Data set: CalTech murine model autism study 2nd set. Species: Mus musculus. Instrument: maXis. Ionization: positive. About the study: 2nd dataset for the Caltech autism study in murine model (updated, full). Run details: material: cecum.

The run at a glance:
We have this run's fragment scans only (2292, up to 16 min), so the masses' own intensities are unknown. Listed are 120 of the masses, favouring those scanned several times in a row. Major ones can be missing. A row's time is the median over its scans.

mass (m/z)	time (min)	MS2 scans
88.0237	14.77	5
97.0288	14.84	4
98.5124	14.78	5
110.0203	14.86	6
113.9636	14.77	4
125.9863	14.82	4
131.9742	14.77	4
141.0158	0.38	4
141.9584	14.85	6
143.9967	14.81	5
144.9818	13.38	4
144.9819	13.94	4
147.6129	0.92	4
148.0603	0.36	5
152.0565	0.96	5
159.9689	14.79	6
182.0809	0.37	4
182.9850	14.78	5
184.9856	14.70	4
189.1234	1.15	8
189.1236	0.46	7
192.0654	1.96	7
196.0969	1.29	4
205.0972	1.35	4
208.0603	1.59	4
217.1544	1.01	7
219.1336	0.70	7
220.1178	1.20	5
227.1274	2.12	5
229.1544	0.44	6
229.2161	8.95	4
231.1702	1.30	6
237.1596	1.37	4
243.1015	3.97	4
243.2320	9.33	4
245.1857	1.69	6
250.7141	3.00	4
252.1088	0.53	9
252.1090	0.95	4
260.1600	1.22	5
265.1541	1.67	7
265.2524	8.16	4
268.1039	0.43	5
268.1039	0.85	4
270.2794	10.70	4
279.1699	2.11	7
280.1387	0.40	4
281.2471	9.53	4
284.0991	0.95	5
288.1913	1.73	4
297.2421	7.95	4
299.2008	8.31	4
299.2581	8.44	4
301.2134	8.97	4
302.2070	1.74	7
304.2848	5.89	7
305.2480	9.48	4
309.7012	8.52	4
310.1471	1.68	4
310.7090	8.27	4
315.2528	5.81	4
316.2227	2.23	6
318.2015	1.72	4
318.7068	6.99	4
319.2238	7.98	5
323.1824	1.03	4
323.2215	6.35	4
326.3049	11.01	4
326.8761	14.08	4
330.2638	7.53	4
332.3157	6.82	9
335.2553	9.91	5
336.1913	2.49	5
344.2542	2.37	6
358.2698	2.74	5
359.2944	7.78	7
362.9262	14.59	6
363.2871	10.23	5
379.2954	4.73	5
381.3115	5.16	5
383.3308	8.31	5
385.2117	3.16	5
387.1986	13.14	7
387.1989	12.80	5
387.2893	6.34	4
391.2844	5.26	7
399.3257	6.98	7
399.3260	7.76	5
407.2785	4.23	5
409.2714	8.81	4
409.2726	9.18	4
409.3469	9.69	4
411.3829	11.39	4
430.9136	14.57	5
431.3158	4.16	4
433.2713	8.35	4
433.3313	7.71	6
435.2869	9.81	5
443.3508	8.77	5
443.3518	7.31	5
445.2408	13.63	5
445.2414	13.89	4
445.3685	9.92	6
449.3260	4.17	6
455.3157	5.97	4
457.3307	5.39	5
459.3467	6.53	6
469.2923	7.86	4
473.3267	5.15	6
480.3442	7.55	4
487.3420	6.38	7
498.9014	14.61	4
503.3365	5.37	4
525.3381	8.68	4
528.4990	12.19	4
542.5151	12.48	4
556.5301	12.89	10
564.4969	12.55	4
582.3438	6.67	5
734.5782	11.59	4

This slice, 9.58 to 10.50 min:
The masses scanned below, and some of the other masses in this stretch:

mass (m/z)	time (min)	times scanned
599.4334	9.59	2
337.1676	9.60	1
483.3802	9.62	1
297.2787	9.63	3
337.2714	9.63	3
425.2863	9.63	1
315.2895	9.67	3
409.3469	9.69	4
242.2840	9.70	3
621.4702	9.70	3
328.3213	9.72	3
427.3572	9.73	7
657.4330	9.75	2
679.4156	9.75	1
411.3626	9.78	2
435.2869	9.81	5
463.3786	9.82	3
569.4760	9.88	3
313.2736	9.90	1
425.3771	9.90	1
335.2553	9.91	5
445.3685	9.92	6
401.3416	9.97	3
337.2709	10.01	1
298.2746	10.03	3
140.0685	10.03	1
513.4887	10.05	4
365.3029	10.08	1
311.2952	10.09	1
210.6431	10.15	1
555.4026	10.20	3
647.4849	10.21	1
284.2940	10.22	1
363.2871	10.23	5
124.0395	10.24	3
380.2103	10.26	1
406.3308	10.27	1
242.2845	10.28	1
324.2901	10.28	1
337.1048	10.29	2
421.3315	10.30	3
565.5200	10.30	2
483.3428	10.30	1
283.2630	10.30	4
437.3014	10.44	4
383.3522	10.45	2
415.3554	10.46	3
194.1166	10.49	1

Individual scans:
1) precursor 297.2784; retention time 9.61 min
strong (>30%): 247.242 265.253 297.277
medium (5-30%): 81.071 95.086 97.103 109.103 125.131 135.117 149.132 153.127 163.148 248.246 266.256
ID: Composition C19H37O2+; not identified further. Estimated probability 1.00. Likely class: Fatty Acyls.
Peak formulas, by exact mass: 297.277 C19H37O2+ (precursor) | 265.253 C18H33O+ | 247.242 C18H31+ | 163.148 C12H19+ | 153.127 C10H17O+ | 149.132 C11H17+ | 135.117 C10H15+ | 97.103 C7H13+ | 95.086 C7H11+ | 81.071 C6H9+

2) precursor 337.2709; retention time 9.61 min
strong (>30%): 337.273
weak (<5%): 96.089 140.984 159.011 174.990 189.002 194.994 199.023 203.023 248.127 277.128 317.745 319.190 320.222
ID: Composition C19H38NaO3+; not identified further. Another ion of the same compound would help confirm this.

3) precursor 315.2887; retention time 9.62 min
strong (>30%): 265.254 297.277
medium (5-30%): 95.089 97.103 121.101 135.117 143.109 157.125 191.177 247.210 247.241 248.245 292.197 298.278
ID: Tentative composition C19H39O3+. Another ion of the same compound would help confirm this. Estimated probability 0.88.
Peak formulas, by exact mass: 297.277 C19H37O2+ | 265.254 C18H33O+ | 247.241 C18H31+ | 135.117 C10H15+ | 121.101 C9H13+

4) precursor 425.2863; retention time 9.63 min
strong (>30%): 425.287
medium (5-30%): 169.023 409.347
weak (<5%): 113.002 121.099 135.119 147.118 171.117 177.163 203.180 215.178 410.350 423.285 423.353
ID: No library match. Formula: undetermined. Small ions: 171.117 C13H15+, 169.023 C6H5N2O4+, 147.118 C11H15+.

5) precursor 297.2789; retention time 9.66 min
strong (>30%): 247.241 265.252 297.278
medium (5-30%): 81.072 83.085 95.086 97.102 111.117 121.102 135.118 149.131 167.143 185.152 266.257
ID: Composition C19H37O2+; not identified further. Estimated probability 1.00. Likely class: Fatty Acyls.
Peak formulas, by exact mass: 297.278 C19H37O2+ (precursor) | 265.252 C18H33O+ | 247.241 C18H31+ | 167.143 C11H19O+ | 149.131 C11H17+ | 135.118 C10H15+ | 121.102 C9H13+ | 111.117 C8H15+ | 97.102 C7H13+ | 95.086 C7H11+ | 83.085 C6H11+

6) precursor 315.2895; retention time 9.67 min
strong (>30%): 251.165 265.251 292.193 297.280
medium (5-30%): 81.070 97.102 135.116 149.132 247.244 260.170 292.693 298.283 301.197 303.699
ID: C19H39O3+; most likely C19H38O3 as [M+H]+. No structure assigned. Estimated probability 0.94. Likely class: Fatty Acyls.
Peak formulas, by exact mass: 297.280 C19H37O2+ | 265.251 C18H33O+ | 247.244 C18H31+ | 149.132 C11H17+ | 135.116 C10H15+ | 97.102 C7H13+ | 81.070 C6H9+

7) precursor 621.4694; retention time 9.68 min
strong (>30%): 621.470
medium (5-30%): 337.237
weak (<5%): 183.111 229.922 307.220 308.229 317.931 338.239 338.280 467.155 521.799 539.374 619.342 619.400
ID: Tentative composition C35H66NaO7+.

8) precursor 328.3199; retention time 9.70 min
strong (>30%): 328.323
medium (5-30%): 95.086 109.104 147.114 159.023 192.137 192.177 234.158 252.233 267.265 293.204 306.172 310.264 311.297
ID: Composition C20H42NO2+; not identified further. A better scan would help confirm this.

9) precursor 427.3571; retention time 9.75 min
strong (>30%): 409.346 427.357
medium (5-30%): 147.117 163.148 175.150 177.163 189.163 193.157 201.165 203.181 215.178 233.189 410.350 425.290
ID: Composition C29H47O2+; not identified further. Estimated probability 1.00.
Peak formulas, by exact mass: 427.357 C29H47O2+ (precursor) | 409.346 C29H45O+ | 233.189 C16H25O+ | 215.178 C16H23+ | 203.181 C15H23+ | 201.165 C15H21+ | 189.163 C14H21+ | 177.163 C13H21+ | 175.150 C13H19+ | 163.148 C12H19+ | 147.117 C11H15+

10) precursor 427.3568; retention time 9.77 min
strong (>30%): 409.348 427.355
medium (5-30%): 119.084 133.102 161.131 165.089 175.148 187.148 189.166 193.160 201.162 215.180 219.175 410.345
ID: Composition C29H47O2+; not identified further. Estimated probability 1.00.
Peak formulas, by exact mass: 427.355 C29H47O2+ (precursor) | 409.348 C29H45O+ | 219.175 C15H23O+ | 215.180 C16H23+ | 193.160 C13H21O+ | 187.148 C14H19+ | 175.148 C13H19+ | 133.102 C10H13+ | 119.084 C9H11+

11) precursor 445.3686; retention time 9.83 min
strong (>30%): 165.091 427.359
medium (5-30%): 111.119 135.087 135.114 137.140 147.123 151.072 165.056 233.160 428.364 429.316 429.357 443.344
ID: Composition C29H49O3+; not identified further. Estimated probability 0.97.
Peak formulas, by exact mass: 427.359 C29H47O2+ | 165.091 C10H13O2+

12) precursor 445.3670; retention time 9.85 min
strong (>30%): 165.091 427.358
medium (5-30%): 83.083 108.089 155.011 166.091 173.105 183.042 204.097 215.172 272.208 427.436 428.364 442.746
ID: Composition C29H49O3+; not identified further. Estimated probability 0.92.
Peak formulas, by exact mass: 427.358 C29H47O2+ | 165.091 C10H13O2+

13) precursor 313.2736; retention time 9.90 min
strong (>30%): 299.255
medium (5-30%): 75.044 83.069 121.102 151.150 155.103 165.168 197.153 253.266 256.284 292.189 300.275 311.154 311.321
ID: C19H37O3+; most likely C19H36O3 as [M+H]+. No structure assigned.

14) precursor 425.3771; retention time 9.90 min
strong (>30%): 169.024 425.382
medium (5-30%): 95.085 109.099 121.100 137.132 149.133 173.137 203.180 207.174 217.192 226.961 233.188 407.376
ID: Tentative composition C30H49O+. Some main peaks are unassigned, so the spectrum may be mixed.

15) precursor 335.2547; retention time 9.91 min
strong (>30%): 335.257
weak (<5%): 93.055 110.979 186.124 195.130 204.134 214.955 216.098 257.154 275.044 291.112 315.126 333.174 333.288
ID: Elutes with scan 13, and together they fit one molecule, C19H36O3, as [M+H]+ there and [M+Na]+ here. The ion is then C19H36NaO3+.

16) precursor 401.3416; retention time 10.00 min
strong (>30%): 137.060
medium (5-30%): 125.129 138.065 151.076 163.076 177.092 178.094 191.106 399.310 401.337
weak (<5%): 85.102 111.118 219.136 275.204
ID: Composition C27H45O2+; not identified further. Estimated probability 0.99. Likely class: Prenol lipids.
Peak formulas, by exact mass: 401.337 C27H45O2+ (precursor) | 191.106 C12H15O2+ | 177.092 C11H13O2+ | 163.076 C10H11O2+ | 151.076 C9H11O2+ | 137.060 C8H9O2+ | 111.118 C8H15+

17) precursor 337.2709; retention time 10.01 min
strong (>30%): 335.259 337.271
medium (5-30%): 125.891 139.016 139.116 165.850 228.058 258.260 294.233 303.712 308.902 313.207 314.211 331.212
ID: Tentative composition C19H38NaO3+. Another ion of the same compound would help confirm this.

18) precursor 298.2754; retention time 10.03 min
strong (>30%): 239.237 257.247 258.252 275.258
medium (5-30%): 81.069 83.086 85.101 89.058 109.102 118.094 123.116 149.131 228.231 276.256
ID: Composition C18H36NO2+; not identified further. Estimated probability 0.95.
Peak formulas, by exact mass: 257.247 C16H33O2+ | 239.237 C16H31O+ | 228.231 C14H30NO+ | 123.116 C9H15+ | 109.102 C8H13+ | 85.101 C6H13+ | 83.086 C6H11+

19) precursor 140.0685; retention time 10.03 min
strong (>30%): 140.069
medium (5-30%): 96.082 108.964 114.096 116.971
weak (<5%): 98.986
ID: Tentative composition C5H11NNaO2+. Another ion of the same compound would help confirm this.

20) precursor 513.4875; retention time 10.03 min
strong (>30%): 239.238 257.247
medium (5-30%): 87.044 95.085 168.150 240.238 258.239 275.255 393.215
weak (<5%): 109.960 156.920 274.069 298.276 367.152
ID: Composition C32H65O4+; not identified further. Estimated probability 0.95.
Peak formulas, by exact mass: 257.247 C16H33O2+ | 239.238 C16H31O+ | 95.085 C7H11+ | 87.044 C4H7O2+

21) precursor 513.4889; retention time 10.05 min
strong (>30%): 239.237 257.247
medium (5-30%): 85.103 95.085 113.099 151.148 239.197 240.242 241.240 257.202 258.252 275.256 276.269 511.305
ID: Composition C32H65O4+; not identified further. Estimated probability 0.97.
Peak formulas, by exact mass: 275.256 C16H35O3+ | 257.247 C16H33O2+ | 239.237 C16H31O+ | 151.148 C11H19+ | 95.085 C7H11+

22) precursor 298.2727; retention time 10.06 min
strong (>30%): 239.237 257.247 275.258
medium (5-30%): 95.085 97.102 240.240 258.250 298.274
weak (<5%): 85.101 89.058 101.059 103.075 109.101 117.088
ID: Composition C18H36NO2+; not identified further. Estimated probability 0.95.
Peak formulas, by exact mass: 298.274 C18H36NO2+ (precursor) | 257.247 C16H33O2+ | 239.237 C16H31O+ | 101.059 C5H9O2+ | 97.102 C7H13+ | 95.085 C7H11+

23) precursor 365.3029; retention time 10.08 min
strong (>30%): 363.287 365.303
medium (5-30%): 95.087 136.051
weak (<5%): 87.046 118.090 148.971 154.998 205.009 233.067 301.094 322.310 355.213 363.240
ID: Tentative composition C21H42NaO3+. A better scan would help confirm this.

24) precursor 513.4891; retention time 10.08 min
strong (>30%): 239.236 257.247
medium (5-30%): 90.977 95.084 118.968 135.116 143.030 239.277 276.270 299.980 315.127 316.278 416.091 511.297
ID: Composition C32H65O4+; not identified further. Estimated probability 0.95.
Peak formulas, by exact mass: 257.247 C16H33O2+ | 239.236 C16H31O+ | 135.116 C10H15+

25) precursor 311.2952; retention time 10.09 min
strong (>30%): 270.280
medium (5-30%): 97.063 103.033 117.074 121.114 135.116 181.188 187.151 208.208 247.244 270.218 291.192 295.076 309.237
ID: Tentative composition C20H39O2+. Some main peaks are unassigned, so the spectrum may be mixed.

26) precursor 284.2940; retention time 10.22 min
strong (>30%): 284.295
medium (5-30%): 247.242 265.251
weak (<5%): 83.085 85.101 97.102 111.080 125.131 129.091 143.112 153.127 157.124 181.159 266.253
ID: Composition C18H38NO+; not identified further. A better scan would help confirm this.

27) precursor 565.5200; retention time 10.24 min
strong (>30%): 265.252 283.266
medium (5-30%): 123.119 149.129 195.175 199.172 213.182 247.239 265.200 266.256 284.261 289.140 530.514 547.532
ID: Composition C36H69O4+; not identified further. Some main peaks are unassigned, so the spectrum may be mixed.

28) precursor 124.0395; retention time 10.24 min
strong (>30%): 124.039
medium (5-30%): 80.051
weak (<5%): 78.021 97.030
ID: C6H6NO2+; most likely C6H5NO2 as [M+H]+. No structure assigned. Estimated probability 0.95.
Peak formulas, by exact mass: 124.039 C6H6NO2+ (precursor) | 97.030 C5H5O2+ | 80.051 C5H6N+
Ranked candidates for C6H5NO2 [M+H]+: nicotinic acid, O=C(O)c1cccnc1, p=0.49 | Isonicotinic acid, O=C(O)c1ccncc1, p=0.13 | Picolinic acid, O=C(O)c1ccccn1, p=0.03 | none of these, p=0.35

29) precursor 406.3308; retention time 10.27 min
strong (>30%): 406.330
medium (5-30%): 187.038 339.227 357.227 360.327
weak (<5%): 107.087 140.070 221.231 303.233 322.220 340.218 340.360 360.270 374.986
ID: Tentative composition C25H44NO3+. A better scan would help confirm this.

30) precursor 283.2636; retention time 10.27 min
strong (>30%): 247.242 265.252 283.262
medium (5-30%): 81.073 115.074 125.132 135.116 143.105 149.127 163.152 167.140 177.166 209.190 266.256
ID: Composition C18H35O2+; not identified further. Possibly formed in the source. Estimated probability 1.00.
Peak formulas, by exact mass: 283.262 C18H35O2+ (precursor) | 265.252 C18H33O+ | 247.242 C18H31+ | 209.190 C14H25O+ | 135.116 C10H15+ | 125.132 C9H17+ | 115.074 C6H11O2+

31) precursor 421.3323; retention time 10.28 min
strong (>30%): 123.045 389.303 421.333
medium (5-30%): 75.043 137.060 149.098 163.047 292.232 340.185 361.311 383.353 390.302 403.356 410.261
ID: Composition C26H45O4+; not identified further. Estimated probability 0.96.
Peak formulas, by exact mass: 421.333 C26H45O4+ (precursor) | 389.303 C25H41O3+ | 361.311 C24H41O2+ | 137.060 C8H9O2+ | 123.045 C7H7O2+ | 75.043 C3H7O2+

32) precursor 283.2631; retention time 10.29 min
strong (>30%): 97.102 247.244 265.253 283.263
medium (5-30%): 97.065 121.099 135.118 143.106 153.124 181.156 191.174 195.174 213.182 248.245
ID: Composition C18H35O2+; not identified further. Estimated probability 1.00.
Peak formulas, by exact mass: 283.263 C18H35O2+ (precursor) | 265.253 C18H33O+ | 247.244 C18H31+ | 195.174 C13H23O+ | 143.106 C8H15O2+ | 135.118 C10H15+ | 97.102 C7H13+ | 97.065 C6H9O+

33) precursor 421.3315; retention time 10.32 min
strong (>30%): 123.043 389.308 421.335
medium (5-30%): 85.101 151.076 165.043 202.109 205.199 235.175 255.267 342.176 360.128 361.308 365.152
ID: Composition C26H45O4+; not identified further. Estimated probability 0.92.
Peak formulas, by exact mass: 421.335 C26H45O4+ (precursor) | 389.308 C25H41O3+ | 361.308 C24H41O2+ | 255.267 C17H35O+ | 151.076 C9H11O2+ | 123.043 C7H7O2+ | 85.101 C6H13+

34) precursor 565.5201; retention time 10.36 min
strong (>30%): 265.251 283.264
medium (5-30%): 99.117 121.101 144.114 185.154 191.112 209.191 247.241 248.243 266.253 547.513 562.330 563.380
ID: Composition C36H69O4+; not identified further. Estimated probability 0.99. Likely class: Fatty Acyls.
Peak formulas, by exact mass: 283.264 C18H35O2+ | 265.251 C18H33O+ | 247.241 C18H31+ | 209.191 C14H25O+ | 185.154 C11H21O2+ | 121.101 C9H13+ | 99.117 C7H15+

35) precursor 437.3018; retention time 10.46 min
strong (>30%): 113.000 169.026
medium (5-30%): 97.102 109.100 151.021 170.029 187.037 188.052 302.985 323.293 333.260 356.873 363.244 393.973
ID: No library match. Formula: undetermined. Small ions: 97.102 C7H13+.

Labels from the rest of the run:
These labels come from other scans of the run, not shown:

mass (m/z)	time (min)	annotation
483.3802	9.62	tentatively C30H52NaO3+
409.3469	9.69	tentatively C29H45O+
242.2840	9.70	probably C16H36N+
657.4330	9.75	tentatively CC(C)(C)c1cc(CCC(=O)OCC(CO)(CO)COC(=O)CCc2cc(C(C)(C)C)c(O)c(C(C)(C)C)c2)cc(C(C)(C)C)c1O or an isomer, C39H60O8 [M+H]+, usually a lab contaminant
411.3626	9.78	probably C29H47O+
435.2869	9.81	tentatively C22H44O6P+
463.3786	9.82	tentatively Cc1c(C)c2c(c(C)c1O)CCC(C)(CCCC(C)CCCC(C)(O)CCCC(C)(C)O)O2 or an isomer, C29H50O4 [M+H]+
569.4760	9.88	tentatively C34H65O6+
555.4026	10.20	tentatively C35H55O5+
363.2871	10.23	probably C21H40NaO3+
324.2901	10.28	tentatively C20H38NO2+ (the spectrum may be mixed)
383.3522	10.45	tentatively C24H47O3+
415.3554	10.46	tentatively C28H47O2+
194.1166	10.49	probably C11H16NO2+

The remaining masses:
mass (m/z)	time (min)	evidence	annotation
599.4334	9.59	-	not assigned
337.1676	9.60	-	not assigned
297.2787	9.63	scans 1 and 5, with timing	probably [M+H-H2O]+ of the molecule that gives 315.2895 (C19H38O3)
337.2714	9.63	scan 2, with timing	probably [M+Na]+ of the molecule that gives 315.2895 (C19H38O3)
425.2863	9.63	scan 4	not assigned
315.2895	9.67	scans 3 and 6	probably C19H38O3 [M+H]+
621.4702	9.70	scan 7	tentatively C35H66NaO7+
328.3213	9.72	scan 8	probably C20H42NO2+
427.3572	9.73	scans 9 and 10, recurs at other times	C29H47O2+ (perhaps background, or a peak's tail)
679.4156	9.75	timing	probably [M+Na]+ of the molecule that gives 657.4330 (C39H60O8), usually a lab contaminant
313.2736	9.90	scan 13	probably C19H36O3 [M+H]+
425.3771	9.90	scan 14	tentatively C30H49O+ (the spectrum may be mixed)
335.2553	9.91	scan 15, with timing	probably [M+Na]+ of the molecule that gives 313.2736 (C19H36O3)
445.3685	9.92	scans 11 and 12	C29H49O3+
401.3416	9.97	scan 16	C27H45O2+
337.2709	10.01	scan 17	tentatively C19H38NaO3+
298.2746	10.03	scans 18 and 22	C18H36NO2+
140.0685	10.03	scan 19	tentatively C5H11NNaO2+
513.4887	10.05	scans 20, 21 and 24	C32H65O4+
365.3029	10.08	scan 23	tentatively C21H42NaO3+
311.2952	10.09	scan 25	tentatively C20H39O2+ (the spectrum may be mixed)
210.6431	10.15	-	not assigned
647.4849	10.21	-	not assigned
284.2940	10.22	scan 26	probably C18H38NO+
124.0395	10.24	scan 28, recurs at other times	probably C6H5NO2 [M+H]+ (perhaps background, or a peak's tail)
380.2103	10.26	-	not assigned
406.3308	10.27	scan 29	tentatively C25H44NO3+
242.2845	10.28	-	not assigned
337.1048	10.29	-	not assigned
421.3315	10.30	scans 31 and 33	C26H45O4+
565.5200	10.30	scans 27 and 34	probably C36H69O4+ (the spectrum may be mixed)
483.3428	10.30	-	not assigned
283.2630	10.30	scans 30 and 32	C18H35O2+
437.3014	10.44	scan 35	not assigned

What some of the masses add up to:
- At 9.67 min, 3 masses probably come from one molecule, C19H38O3: 315.2895 [M+H]+, 337.2714 [M+Na]+ and 297.2787 [M+H-H2O]+.
- At 9.75 min, 2 masses probably come from one molecule, tentatively CC(C)(C)c1cc(CCC(=O)OCC(CO)(CO)COC(=O)CCc2cc(C(C)(C)C)c(O)c(C(C)(C)C)c2)cc(C(C)(C)C)c1O or an isomer (C39H60O8), usually a lab contaminant: 657.4330 [M+H]+ and 679.4156 [M+Na]+.
- At 9.90 min, 2 masses probably come from one molecule, C19H36O3: 313.2736 [M+H]+ and 335.2553 [M+Na]+.